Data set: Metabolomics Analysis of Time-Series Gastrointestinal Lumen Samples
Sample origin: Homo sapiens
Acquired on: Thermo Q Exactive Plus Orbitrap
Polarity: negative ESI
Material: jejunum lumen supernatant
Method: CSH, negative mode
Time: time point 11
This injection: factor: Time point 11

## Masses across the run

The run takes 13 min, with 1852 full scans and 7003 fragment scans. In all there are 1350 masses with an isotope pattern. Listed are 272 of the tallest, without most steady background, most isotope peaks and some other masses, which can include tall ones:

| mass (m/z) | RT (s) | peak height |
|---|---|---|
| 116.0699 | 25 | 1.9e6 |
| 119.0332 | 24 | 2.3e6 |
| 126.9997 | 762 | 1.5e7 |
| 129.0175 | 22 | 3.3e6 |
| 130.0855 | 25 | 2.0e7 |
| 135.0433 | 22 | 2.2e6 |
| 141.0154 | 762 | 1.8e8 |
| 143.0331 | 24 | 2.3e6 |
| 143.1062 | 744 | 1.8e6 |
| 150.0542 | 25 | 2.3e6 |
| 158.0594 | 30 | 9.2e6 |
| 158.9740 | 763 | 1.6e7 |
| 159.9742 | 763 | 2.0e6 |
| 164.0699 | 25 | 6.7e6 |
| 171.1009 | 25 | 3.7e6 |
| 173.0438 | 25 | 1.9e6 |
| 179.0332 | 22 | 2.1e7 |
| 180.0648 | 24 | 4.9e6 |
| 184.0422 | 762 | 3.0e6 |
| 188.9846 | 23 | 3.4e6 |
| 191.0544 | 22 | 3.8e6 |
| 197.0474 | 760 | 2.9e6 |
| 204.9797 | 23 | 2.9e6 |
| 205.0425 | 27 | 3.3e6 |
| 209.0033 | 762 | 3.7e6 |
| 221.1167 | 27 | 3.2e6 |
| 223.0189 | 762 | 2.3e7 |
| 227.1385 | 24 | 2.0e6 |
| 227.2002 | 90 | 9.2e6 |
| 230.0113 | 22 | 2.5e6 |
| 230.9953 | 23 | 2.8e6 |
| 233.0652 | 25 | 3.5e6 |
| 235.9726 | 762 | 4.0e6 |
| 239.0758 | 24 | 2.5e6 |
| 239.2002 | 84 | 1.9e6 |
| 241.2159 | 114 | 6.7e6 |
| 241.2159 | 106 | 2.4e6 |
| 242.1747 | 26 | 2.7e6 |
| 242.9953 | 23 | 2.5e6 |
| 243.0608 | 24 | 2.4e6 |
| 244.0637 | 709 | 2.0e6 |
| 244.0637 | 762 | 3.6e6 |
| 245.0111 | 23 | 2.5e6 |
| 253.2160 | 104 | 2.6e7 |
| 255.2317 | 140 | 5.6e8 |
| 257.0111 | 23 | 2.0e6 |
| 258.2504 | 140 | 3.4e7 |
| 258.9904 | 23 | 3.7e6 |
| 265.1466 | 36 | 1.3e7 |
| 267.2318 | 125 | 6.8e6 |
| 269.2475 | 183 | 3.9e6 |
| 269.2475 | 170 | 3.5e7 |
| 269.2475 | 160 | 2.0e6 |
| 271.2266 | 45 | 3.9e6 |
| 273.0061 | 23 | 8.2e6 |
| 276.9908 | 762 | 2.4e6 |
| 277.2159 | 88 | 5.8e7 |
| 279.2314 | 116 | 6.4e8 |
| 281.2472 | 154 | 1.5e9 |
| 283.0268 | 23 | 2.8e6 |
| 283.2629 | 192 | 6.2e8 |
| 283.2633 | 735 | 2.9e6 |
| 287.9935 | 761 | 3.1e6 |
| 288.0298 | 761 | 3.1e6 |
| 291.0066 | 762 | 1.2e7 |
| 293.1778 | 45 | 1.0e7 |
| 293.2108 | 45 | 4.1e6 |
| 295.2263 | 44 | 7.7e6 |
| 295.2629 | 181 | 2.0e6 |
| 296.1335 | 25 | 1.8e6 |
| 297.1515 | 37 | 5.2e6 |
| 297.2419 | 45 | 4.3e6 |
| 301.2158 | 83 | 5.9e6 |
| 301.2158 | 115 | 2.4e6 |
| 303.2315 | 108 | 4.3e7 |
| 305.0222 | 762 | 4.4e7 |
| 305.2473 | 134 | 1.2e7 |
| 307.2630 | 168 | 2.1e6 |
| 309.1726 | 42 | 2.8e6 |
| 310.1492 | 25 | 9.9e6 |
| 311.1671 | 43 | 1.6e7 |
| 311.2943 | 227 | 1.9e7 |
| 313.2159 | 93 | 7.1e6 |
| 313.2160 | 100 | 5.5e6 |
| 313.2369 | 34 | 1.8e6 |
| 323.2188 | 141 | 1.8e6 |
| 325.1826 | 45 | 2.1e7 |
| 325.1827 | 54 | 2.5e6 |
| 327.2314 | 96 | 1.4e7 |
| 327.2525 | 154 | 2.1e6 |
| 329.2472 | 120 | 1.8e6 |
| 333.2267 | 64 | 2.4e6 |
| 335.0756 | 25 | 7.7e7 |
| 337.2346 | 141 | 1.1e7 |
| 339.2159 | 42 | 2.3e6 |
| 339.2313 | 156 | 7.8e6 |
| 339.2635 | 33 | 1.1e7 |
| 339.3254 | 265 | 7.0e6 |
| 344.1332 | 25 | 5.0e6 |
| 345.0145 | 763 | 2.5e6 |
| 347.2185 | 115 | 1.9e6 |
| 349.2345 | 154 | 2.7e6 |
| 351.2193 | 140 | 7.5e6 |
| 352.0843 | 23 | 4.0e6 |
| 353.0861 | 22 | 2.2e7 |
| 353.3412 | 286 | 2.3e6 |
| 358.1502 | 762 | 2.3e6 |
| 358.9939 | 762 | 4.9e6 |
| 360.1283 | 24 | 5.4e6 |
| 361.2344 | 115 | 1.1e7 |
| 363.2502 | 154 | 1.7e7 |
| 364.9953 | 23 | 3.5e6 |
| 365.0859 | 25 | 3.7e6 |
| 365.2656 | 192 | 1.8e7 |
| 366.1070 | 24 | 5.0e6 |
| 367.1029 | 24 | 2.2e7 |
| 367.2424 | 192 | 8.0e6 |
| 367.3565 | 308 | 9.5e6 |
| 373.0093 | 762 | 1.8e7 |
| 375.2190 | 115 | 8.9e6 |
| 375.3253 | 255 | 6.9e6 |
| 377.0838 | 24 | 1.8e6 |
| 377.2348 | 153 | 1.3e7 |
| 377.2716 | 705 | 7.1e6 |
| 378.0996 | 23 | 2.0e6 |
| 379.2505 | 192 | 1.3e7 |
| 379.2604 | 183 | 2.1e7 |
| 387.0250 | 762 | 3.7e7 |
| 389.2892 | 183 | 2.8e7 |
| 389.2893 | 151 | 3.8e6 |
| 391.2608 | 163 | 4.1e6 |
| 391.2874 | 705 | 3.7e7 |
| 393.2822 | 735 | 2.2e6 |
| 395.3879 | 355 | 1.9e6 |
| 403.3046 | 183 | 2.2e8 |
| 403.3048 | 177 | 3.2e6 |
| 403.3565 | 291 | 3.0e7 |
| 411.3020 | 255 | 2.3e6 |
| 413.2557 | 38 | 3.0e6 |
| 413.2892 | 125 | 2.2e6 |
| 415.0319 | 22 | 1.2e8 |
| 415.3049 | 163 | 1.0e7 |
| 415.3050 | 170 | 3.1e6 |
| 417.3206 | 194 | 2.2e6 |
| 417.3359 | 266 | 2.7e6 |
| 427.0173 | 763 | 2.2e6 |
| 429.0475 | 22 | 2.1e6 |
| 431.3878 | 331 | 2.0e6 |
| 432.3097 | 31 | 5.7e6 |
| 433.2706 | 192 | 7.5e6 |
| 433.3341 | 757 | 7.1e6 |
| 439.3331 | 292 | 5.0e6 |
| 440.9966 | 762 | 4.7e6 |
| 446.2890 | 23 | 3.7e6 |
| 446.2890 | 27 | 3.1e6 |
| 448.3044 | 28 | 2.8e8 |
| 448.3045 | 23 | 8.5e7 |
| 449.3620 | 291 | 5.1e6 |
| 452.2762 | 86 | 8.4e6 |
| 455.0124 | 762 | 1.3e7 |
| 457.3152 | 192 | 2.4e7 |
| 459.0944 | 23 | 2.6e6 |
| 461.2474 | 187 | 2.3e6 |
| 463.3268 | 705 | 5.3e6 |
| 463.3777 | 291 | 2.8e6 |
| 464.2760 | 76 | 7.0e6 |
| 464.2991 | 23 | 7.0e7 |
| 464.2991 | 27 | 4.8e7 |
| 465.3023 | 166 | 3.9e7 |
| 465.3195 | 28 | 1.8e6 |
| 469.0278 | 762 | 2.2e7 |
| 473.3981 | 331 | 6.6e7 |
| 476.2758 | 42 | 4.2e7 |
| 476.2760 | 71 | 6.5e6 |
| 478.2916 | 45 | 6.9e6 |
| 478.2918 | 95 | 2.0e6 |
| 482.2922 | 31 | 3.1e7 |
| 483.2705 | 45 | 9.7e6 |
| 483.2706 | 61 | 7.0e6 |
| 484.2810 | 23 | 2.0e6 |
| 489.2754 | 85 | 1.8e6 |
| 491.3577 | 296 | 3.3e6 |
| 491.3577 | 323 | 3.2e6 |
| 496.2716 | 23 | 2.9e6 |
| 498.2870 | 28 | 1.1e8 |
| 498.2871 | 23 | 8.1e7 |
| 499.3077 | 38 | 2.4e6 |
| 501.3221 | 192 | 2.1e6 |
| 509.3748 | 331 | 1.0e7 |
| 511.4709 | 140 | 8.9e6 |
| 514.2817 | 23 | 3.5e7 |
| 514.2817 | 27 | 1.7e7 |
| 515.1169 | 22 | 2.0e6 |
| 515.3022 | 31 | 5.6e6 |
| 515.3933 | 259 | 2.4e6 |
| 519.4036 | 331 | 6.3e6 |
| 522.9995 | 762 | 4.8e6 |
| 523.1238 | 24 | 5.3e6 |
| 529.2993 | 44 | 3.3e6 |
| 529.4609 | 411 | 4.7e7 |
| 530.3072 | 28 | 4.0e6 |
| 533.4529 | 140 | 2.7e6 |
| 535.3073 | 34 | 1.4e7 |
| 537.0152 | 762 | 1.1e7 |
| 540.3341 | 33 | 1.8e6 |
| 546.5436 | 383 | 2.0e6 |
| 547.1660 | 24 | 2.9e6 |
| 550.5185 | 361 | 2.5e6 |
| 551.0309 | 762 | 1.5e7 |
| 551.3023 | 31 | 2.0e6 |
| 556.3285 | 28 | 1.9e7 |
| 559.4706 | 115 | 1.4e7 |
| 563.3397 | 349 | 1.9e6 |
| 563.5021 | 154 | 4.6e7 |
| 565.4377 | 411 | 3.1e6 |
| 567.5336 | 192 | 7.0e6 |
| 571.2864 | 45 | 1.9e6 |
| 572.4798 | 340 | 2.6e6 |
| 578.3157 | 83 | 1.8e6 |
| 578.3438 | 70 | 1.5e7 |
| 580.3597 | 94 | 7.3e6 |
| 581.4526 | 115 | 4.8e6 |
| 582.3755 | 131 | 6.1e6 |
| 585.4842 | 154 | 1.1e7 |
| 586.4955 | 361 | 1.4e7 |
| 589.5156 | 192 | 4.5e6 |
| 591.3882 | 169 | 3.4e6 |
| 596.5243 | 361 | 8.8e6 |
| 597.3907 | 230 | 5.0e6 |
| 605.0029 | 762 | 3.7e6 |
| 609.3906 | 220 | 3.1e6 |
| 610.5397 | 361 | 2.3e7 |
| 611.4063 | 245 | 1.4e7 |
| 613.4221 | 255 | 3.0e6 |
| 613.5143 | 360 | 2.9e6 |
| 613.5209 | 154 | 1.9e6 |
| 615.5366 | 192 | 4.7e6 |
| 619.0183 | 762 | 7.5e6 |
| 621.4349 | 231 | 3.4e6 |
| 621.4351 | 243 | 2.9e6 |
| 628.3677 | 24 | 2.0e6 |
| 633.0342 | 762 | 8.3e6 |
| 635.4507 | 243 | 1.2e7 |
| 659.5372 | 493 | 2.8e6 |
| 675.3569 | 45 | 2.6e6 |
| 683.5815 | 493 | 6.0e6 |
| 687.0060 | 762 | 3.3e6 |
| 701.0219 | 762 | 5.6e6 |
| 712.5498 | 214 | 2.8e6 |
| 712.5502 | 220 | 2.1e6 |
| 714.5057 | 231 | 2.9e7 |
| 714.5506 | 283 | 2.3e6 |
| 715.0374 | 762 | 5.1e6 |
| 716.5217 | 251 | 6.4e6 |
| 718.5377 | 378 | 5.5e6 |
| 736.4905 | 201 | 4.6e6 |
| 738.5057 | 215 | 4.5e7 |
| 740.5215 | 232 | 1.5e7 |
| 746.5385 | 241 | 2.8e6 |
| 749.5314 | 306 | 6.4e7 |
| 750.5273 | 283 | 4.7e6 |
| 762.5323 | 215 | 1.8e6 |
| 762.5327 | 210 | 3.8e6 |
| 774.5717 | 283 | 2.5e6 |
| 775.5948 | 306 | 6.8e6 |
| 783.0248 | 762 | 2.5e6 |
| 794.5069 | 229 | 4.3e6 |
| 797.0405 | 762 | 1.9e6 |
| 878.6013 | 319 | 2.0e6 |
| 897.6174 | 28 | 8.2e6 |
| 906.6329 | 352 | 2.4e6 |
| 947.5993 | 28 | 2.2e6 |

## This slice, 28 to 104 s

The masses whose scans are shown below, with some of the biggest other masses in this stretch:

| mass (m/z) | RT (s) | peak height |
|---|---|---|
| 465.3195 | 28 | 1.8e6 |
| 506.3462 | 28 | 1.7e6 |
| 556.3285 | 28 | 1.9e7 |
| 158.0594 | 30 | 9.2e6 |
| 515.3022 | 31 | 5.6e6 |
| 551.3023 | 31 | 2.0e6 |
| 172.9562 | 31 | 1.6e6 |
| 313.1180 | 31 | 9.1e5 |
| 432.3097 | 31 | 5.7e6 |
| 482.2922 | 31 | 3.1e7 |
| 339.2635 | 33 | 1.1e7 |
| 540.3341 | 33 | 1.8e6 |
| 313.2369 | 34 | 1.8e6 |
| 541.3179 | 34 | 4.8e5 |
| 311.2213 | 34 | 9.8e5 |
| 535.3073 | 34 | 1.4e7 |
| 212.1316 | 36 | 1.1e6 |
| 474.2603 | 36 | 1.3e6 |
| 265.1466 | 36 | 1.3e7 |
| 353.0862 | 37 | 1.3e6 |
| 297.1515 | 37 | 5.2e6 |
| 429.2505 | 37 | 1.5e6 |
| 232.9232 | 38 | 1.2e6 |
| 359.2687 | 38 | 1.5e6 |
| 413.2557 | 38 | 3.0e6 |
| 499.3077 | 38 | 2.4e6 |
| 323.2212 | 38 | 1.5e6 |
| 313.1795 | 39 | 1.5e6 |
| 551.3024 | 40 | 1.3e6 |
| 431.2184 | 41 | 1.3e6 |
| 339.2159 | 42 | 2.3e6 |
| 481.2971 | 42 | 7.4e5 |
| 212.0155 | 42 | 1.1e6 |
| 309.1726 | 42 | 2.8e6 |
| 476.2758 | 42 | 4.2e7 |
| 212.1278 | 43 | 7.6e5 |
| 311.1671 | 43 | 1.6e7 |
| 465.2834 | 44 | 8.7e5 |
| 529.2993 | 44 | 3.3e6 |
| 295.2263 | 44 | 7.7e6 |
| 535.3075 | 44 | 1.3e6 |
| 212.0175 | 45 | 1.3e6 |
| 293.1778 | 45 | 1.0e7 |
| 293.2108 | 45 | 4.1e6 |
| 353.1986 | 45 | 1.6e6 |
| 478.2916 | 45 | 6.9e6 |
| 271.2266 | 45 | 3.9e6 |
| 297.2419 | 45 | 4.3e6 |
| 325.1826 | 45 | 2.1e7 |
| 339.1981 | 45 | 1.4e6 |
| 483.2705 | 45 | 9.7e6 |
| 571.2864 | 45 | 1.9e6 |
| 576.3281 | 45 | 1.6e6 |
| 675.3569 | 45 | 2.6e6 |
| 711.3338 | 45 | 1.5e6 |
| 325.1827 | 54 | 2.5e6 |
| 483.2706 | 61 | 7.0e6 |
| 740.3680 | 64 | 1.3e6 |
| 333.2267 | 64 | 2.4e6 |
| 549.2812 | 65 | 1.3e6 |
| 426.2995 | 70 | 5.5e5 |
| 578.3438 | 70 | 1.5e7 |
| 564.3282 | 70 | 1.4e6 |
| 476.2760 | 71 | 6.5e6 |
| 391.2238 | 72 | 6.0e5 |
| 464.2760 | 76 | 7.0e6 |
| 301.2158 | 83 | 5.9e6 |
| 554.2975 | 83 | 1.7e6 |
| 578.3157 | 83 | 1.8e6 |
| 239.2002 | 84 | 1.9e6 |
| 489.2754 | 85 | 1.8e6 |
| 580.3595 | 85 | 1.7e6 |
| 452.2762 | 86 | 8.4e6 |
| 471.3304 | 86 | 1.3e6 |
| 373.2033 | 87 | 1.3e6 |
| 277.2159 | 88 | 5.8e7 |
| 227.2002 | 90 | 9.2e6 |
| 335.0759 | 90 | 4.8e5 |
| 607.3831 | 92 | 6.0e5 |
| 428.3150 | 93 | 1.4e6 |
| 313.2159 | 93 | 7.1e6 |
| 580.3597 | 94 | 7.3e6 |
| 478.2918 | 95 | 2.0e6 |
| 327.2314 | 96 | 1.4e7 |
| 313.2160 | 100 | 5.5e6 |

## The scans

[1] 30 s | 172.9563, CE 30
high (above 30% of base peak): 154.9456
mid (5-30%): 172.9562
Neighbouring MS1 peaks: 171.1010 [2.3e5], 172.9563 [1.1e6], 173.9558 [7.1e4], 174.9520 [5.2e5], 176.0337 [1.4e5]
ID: Best ion formula, uncertain: C7H3Cl2O-. May be an in-source fragment. Estimated probability 0.83.

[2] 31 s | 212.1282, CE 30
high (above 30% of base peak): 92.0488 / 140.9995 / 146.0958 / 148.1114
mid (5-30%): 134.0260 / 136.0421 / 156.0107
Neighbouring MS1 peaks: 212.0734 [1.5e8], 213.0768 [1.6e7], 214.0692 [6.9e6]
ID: Precursor loses CH2O2 + H2O to 148.1114. The spectrum may be mixed.

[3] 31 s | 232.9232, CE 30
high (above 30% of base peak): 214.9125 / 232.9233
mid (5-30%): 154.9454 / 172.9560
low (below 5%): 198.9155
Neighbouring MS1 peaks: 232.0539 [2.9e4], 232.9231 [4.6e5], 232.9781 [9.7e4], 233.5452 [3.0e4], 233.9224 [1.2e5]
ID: Reads as inorganic or metal-containing ion. Estimated probability 0.80.

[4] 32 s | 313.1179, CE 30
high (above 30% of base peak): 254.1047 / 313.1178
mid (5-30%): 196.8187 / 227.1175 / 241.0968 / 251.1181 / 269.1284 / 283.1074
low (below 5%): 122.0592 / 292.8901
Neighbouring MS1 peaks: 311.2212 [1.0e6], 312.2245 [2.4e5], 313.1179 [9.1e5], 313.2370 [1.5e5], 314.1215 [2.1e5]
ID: C17H17N2O4- fits the precursor's mass; [M-H]- of C17H18N2O4. Structure not assigned.

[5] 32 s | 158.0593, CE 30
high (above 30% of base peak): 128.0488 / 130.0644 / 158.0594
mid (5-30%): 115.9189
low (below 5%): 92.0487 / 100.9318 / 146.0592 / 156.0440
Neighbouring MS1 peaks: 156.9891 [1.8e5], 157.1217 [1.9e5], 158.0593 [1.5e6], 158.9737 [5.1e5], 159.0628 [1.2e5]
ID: Precursor loses CO to 130.0644, CH2O to 128.0488.

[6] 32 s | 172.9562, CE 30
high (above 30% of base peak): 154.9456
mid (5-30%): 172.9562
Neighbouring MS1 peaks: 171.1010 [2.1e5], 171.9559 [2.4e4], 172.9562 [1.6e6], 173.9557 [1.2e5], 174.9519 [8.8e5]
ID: Best ion formula, uncertain: C7H3Cl2O-. May be an in-source fragment. Estimated probability 0.83.

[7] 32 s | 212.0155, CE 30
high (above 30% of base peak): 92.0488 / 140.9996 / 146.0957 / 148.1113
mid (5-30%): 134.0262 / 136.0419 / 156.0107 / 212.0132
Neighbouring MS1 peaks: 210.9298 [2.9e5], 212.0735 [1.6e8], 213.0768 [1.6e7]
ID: Not annotated. The spectrum may be mixed.

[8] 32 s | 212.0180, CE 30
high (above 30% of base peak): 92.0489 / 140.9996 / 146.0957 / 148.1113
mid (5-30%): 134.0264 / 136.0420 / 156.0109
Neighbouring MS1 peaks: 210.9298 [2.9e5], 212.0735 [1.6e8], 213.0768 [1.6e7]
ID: Unassigned. The spectrum may be mixed.

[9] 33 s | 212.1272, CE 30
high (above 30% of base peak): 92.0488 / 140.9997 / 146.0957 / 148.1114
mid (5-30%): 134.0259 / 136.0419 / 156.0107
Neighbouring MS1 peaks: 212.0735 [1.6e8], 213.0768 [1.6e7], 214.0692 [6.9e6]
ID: Precursor loses CH2O2 + H2O to 148.1114. The spectrum may be mixed.

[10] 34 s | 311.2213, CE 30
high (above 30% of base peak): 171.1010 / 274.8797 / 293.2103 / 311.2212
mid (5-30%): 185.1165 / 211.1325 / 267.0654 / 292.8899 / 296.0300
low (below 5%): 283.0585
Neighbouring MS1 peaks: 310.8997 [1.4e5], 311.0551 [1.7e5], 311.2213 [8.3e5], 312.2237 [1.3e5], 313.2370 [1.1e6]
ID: Fragments: 293.2103 C18H29O3-, 171.1010 C9H15O3-. Likely formula C18H32O4 ([M-H]-, ion C18H31O4-).

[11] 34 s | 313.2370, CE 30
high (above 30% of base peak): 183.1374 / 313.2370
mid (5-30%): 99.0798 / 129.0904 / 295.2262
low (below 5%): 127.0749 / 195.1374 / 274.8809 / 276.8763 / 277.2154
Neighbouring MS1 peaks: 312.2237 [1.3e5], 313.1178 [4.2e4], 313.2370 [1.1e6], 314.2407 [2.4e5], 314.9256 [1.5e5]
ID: C18H34O4, seen as [M-H]-: FA 18:1;O2. Compound class: fatty acid.

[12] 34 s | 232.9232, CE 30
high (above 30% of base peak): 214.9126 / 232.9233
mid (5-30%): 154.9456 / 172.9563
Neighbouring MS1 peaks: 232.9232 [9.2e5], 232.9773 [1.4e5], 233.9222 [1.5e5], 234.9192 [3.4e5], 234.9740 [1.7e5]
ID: Reads as inorganic or metal-containing ion. Estimated probability 0.80.

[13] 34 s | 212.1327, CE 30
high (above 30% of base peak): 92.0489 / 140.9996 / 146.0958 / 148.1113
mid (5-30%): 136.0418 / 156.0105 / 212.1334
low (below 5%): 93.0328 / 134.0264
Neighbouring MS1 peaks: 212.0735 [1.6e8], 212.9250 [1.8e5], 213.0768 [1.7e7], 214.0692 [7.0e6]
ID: No confident match or formula. The spectrum may be mixed.

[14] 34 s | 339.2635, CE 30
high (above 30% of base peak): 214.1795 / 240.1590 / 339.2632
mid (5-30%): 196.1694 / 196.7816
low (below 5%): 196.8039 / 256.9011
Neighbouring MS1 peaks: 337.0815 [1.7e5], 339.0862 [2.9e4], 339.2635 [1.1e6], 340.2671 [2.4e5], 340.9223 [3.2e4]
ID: [M-H]- of C19H36N2O3; probably CUDA (internal standard), O=C(O)CCCCCCCCCCCNC(=O)NC1CCCCC1 or a near isomer. Estimated probability 0.75.

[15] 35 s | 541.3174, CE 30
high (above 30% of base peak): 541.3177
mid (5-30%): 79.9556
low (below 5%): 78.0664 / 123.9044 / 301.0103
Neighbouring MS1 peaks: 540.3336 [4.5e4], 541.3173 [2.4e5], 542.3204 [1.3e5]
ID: Ion formula C29H49O7S-; adduct and structure open. A better scan would help confirm this.

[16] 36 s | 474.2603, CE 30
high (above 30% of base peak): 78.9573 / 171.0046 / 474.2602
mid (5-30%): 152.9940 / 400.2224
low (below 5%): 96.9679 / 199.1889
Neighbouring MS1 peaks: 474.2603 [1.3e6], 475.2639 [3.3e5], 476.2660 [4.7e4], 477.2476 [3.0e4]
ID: Peaks explained: 400.2224 C20H35NO5P-, 171.0046 C3H8O6P-, 152.9940 C3H6O5P-, 96.9679 H2O4P-. Best ion formula, uncertain: C23H41NO7P-. Estimated probability 0.78. Class: Glycerophospholipids.

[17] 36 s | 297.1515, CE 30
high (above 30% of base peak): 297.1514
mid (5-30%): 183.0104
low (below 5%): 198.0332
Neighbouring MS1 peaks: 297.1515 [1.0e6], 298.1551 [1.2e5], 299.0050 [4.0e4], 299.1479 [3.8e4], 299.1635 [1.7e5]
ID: Likely formula C16H26O3S ([M-H]-, ion C16H25O3S-). Estimated probability 0.99. Class: Benzene and substituted derivatives.
Candidates for C16H26O3S [M-H]-, with the chance of each: 4-decan-3-ylbenzenesulfonic acid, CCCCCCCC(CC)c1ccc(S(=O)(=O)O)cc1 (0.19) | 4-decan-2-ylbenzenesulfonic acid, CCCCCCCCC(C)c1ccc(S(=O)(=O)O)cc1 (0.07) | 4-decylbenzenesulfonic acid, CCCCCCCCCCc1ccc(S(=O)(=O)O)cc1 (0.05) | 4-decan-5-ylbenzenesulfonic acid, CCCCCC(CCCC)c1ccc(S(=O)(=O)O)cc1 (0.04) | C10-LAS, CCCCCCC(CCC)c1ccc(S(=O)(=O)O)cc1 (0.04) | other (0.61)

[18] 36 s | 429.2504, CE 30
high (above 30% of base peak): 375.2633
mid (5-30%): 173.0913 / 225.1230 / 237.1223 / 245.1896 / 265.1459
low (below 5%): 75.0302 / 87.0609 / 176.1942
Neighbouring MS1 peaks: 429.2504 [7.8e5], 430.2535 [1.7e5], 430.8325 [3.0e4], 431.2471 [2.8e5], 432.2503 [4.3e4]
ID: Tentative formulas, best first: C22H38ClN2O4-, score 0.17.

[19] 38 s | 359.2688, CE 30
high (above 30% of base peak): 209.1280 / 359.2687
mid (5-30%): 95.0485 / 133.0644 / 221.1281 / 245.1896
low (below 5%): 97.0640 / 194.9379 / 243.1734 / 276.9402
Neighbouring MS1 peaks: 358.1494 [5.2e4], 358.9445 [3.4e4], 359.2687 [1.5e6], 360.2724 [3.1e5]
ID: Best ion formula, uncertain: C22H35N2O2-. Estimated probability 0.78.

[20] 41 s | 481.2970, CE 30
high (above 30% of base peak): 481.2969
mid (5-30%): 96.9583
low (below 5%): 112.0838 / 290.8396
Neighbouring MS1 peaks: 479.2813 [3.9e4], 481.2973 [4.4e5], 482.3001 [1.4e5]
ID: Likely formula C27H46O5S ([M-H]-, ion C27H45O5S-).

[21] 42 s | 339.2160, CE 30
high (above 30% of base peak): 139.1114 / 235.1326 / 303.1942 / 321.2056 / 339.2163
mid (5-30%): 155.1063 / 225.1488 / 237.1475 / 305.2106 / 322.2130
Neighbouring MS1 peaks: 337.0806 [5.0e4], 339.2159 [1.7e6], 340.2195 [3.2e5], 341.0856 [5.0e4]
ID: Assigned ions: 321.2056 C19H29O4-, 303.1942 C19H27O3-, 235.1326 C14H19O3-, 139.1114 C9H15O-. Best ion formula, uncertain: C19H31O5-. Estimated probability 0.75.

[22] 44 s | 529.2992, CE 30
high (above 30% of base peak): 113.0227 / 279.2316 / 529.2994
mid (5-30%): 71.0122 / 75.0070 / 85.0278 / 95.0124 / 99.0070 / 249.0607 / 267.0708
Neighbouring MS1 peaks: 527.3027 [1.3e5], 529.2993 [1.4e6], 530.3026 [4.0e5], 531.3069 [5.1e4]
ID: Assigned ions: 279.2316 C18H31O2-, 249.0607 C9H13O8-, 113.0227 C5H5O3-, 85.0278 C4H5O2-. [M-H]- of C27H46O10; a weak lead is CCCCCC=CCC=CCCCCCCCC(=O)OCC(O)COC1OC(C(=O)O)C(O)C(O)C1O or something close to it. Estimated probability 0.51. Class: Fatty Acyls.
Candidates for C27H46O10 [M-H]-, with the chance of each: CCCCCC=CCC=CCCCCCCCC(=O)OCC(O)COC1OC(C(=O)O)C(O)C(O)C1O (0.37) | other (0.63)

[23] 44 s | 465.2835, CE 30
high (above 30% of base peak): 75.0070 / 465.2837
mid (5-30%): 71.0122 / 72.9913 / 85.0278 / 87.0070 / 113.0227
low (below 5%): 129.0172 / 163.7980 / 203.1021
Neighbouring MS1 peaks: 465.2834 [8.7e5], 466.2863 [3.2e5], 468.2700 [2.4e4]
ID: Ion formula C26H41O7-; adduct and structure open. This ion alone may not settle the call.

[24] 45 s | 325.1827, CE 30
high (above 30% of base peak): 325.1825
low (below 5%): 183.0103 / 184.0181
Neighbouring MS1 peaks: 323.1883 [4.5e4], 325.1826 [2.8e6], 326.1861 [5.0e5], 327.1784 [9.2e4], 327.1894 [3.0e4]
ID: Likely formula C18H30O3S ([M-H]-, ion C18H29O3S-). Estimated probability 0.99. Class: Benzene and substituted derivatives.
Candidates for C18H30O3S [M-H]-, with the chance of each: 4-dodecan-3-ylbenzenesulfonic acid, CCCCCCCCCC(CC)c1ccc(S(=O)(=O)O)cc1 (0.17) | 4-dodecan-6-ylbenzenesulfonic acid, CCCCCCC(CCCCC)c1ccc(S(=O)(=O)O)cc1 (0.12) | 4-dodecan-2-ylbenzenesulfonic acid, CCCCCCCCCCC(C)c1ccc(S(=O)(=O)O)cc1 (0.06) | Dodecylbenzenesulfonic acid, CCCCCCCCCCCCc1ccc(S(=O)(=O)O)cc1 (0.05) | other (0.60)

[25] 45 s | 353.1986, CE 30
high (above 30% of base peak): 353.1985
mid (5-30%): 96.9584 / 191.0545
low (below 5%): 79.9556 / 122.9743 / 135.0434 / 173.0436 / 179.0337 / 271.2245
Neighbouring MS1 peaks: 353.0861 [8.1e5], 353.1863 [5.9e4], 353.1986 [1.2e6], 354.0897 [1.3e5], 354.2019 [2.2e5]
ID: Tentative formulas, best first: C16H33O6S-, score 0.82. The first would be C16H34O6S as [M-H]-.

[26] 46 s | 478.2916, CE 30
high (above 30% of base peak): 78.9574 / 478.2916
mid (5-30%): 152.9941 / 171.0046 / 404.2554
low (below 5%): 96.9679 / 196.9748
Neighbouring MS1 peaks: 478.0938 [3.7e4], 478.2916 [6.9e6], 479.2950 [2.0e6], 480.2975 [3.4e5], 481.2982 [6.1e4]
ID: Ion formula C23H45NO7P-; adduct and structure open. Estimated probability 0.99. Class: Glycerophospholipids.

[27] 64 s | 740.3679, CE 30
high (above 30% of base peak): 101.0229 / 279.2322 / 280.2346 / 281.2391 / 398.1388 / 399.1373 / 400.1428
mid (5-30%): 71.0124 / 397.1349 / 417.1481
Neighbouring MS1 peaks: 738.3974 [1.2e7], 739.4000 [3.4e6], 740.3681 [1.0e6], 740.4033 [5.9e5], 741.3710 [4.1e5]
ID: Unassigned.

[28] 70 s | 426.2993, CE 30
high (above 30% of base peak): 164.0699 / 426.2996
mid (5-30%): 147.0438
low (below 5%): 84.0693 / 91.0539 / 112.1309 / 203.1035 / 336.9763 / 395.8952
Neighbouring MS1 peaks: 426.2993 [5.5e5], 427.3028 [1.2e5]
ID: Tentatively the lipid FA 18:2 amide of phenylalanine (C27H41NO3, [M-H]-). Estimated probability 0.58.

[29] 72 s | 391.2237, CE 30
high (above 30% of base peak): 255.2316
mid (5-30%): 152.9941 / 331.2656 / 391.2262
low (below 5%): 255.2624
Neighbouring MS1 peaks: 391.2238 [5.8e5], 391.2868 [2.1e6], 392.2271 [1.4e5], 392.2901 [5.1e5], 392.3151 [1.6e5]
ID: Likely formula C19H37O6P ([M-H]-, ion C19H36O6P-). Estimated probability 0.77. Class: Glycerophospholipids. The spectrum may be mixed.
Candidates for C19H37O6P [M-H]-, with the chance of each: CPA(16:0/0:0), CCCCCCCCCCCCCCCC(=O)OCC1COP(=O)(O)O1 (0.39) | other (0.61)

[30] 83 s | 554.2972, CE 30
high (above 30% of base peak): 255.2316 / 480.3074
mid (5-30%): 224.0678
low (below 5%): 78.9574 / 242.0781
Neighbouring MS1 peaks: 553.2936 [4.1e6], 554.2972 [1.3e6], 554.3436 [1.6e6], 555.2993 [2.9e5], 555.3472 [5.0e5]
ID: Tentative formulas, best first: C28H44NO10-, score 0.09. The spectrum may be mixed.

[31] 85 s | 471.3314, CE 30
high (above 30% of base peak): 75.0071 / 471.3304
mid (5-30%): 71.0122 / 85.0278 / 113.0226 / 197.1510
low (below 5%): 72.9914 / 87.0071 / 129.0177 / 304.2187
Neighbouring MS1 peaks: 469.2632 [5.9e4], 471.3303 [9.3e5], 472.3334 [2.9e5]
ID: Tentative formulas, best first: C27H43N4O3-, score 0.16.

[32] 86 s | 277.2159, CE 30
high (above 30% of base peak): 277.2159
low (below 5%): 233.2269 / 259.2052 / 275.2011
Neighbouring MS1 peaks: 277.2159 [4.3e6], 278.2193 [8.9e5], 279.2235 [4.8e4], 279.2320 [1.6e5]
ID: Ion formula C18H29O2-; adduct and structure open. A better scan would help confirm this.

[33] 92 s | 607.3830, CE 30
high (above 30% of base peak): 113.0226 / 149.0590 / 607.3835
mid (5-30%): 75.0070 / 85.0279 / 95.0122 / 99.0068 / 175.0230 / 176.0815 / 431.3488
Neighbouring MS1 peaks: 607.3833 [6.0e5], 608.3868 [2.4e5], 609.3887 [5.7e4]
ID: Precursor loses C6H8O6 to 431.3488.

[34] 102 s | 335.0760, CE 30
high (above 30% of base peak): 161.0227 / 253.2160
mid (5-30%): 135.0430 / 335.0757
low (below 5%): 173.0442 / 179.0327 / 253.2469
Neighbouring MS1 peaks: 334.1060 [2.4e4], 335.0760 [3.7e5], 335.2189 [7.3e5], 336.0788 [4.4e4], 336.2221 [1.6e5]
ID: Likely formula C16H16O8 ([M-H]-, ion C16H15O8-). Much of the strong signal is not assigned to this ion. The spectrum may be mixed.

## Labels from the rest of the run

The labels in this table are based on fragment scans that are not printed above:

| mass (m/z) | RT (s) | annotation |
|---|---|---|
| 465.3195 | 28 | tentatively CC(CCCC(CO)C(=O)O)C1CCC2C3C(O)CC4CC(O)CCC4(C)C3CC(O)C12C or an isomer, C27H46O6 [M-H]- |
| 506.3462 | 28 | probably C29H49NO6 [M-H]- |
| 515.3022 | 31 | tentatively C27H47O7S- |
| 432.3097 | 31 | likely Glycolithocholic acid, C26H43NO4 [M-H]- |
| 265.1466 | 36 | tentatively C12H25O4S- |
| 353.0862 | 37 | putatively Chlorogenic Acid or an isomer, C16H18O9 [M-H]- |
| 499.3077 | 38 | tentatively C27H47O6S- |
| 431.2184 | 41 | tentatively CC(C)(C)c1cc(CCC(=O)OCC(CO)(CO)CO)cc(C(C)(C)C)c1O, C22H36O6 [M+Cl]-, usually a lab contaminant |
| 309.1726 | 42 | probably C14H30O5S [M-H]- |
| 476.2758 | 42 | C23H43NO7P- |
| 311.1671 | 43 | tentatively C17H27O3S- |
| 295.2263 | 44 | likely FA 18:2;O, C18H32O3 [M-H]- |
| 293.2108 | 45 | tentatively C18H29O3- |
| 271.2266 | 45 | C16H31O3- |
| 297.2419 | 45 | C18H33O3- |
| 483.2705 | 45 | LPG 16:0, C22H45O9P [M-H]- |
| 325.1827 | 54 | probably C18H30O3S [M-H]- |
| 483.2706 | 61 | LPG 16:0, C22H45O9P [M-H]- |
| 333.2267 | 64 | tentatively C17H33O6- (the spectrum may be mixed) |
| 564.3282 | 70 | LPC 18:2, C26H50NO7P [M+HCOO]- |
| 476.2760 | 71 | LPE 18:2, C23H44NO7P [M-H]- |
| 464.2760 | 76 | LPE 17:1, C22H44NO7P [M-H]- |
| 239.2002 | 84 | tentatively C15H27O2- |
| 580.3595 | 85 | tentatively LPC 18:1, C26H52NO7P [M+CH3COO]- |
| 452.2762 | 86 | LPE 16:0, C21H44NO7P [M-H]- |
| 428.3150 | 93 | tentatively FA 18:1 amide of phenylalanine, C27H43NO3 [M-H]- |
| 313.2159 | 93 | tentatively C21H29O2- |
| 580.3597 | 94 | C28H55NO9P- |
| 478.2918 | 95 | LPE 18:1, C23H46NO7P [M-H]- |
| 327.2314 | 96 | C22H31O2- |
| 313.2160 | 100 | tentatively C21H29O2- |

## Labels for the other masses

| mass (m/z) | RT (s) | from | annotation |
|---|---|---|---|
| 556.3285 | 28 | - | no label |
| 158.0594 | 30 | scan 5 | no label |
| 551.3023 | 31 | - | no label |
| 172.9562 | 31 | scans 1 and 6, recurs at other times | tentatively C7H3Cl2O- (perhaps background, or a peak's tail) |
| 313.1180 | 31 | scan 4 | probably C17H18N2O4 [M-H]- |
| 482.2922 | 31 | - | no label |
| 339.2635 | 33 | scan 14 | likely CUDA (internal standard) or an isomer, C19H36N2O3 [M-H]-, often an added standard |
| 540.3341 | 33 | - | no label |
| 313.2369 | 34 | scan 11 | putatively FA 18:1;O2, C18H34O4 [M-H]- |
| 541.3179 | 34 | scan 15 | probably C29H49O7S- |
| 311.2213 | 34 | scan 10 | probably C18H32O4 [M-H]- |
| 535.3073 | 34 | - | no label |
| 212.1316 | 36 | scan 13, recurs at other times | no label (perhaps background, or a peak's tail) |
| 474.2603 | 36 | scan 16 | tentatively C23H41NO7P- |
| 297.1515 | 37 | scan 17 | probably C16H26O3S [M-H]- |
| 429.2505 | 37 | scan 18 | no label |
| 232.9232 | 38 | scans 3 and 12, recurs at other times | probably an inorganic or metal-containing ion (perhaps background, or a peak's tail) |
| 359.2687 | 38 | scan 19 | tentatively C22H35N2O2- |
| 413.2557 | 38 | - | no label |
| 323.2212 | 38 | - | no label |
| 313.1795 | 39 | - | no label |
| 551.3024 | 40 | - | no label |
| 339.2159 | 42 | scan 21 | tentatively C19H31O5- |
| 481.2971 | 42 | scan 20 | probably C27H46O5S [M-H]- |
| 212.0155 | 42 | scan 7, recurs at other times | no label (perhaps background, or a peak's tail) |
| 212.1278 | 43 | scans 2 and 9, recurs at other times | no label (perhaps background, or a peak's tail) |
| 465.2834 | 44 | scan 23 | probably C26H41O7- |
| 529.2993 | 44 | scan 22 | tentatively CCCCCC=CCC=CCCCCCCCC(=O)OCC(O)COC1OC(C(=O)O)C(O)C(O)C1O or an isomer, C27H46O10 [M-H]- |
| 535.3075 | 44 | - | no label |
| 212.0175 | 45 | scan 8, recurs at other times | no label (perhaps background, or a peak's tail) |
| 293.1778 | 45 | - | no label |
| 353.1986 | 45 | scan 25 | no label |
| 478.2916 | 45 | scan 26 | C23H45NO7P- |
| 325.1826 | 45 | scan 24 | probably C18H30O3S [M-H]- |
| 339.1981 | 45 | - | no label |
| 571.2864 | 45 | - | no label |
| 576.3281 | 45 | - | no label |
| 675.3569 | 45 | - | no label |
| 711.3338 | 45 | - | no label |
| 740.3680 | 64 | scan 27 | no label |
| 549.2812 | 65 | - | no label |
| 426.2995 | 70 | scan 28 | tentatively FA 18:2 amide of phenylalanine, C27H41NO3 [M-H]- |
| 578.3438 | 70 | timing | probably [M+CH3COO]- of the molecule that gives 564.3282 (LPC 18:2) |
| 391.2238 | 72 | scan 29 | probably C19H37O6P [M-H]- (the spectrum may be mixed) |
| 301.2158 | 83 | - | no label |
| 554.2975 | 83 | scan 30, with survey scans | probably an isotope peak of 551.2969 |
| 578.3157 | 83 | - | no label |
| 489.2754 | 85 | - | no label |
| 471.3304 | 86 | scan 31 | no label |
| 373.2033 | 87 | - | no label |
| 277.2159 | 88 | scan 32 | probably C18H29O2- |
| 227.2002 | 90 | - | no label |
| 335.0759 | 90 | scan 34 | probably C16H16O8 [M-H]- (the spectrum may be mixed) |
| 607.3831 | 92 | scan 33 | no label |

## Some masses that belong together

- At 70 s, 2 masses probably come from one molecule, LPC 18:2 (C26H50NO7P): 564.3282 [M+HCOO]- and 578.3438 [M+CH3COO]-.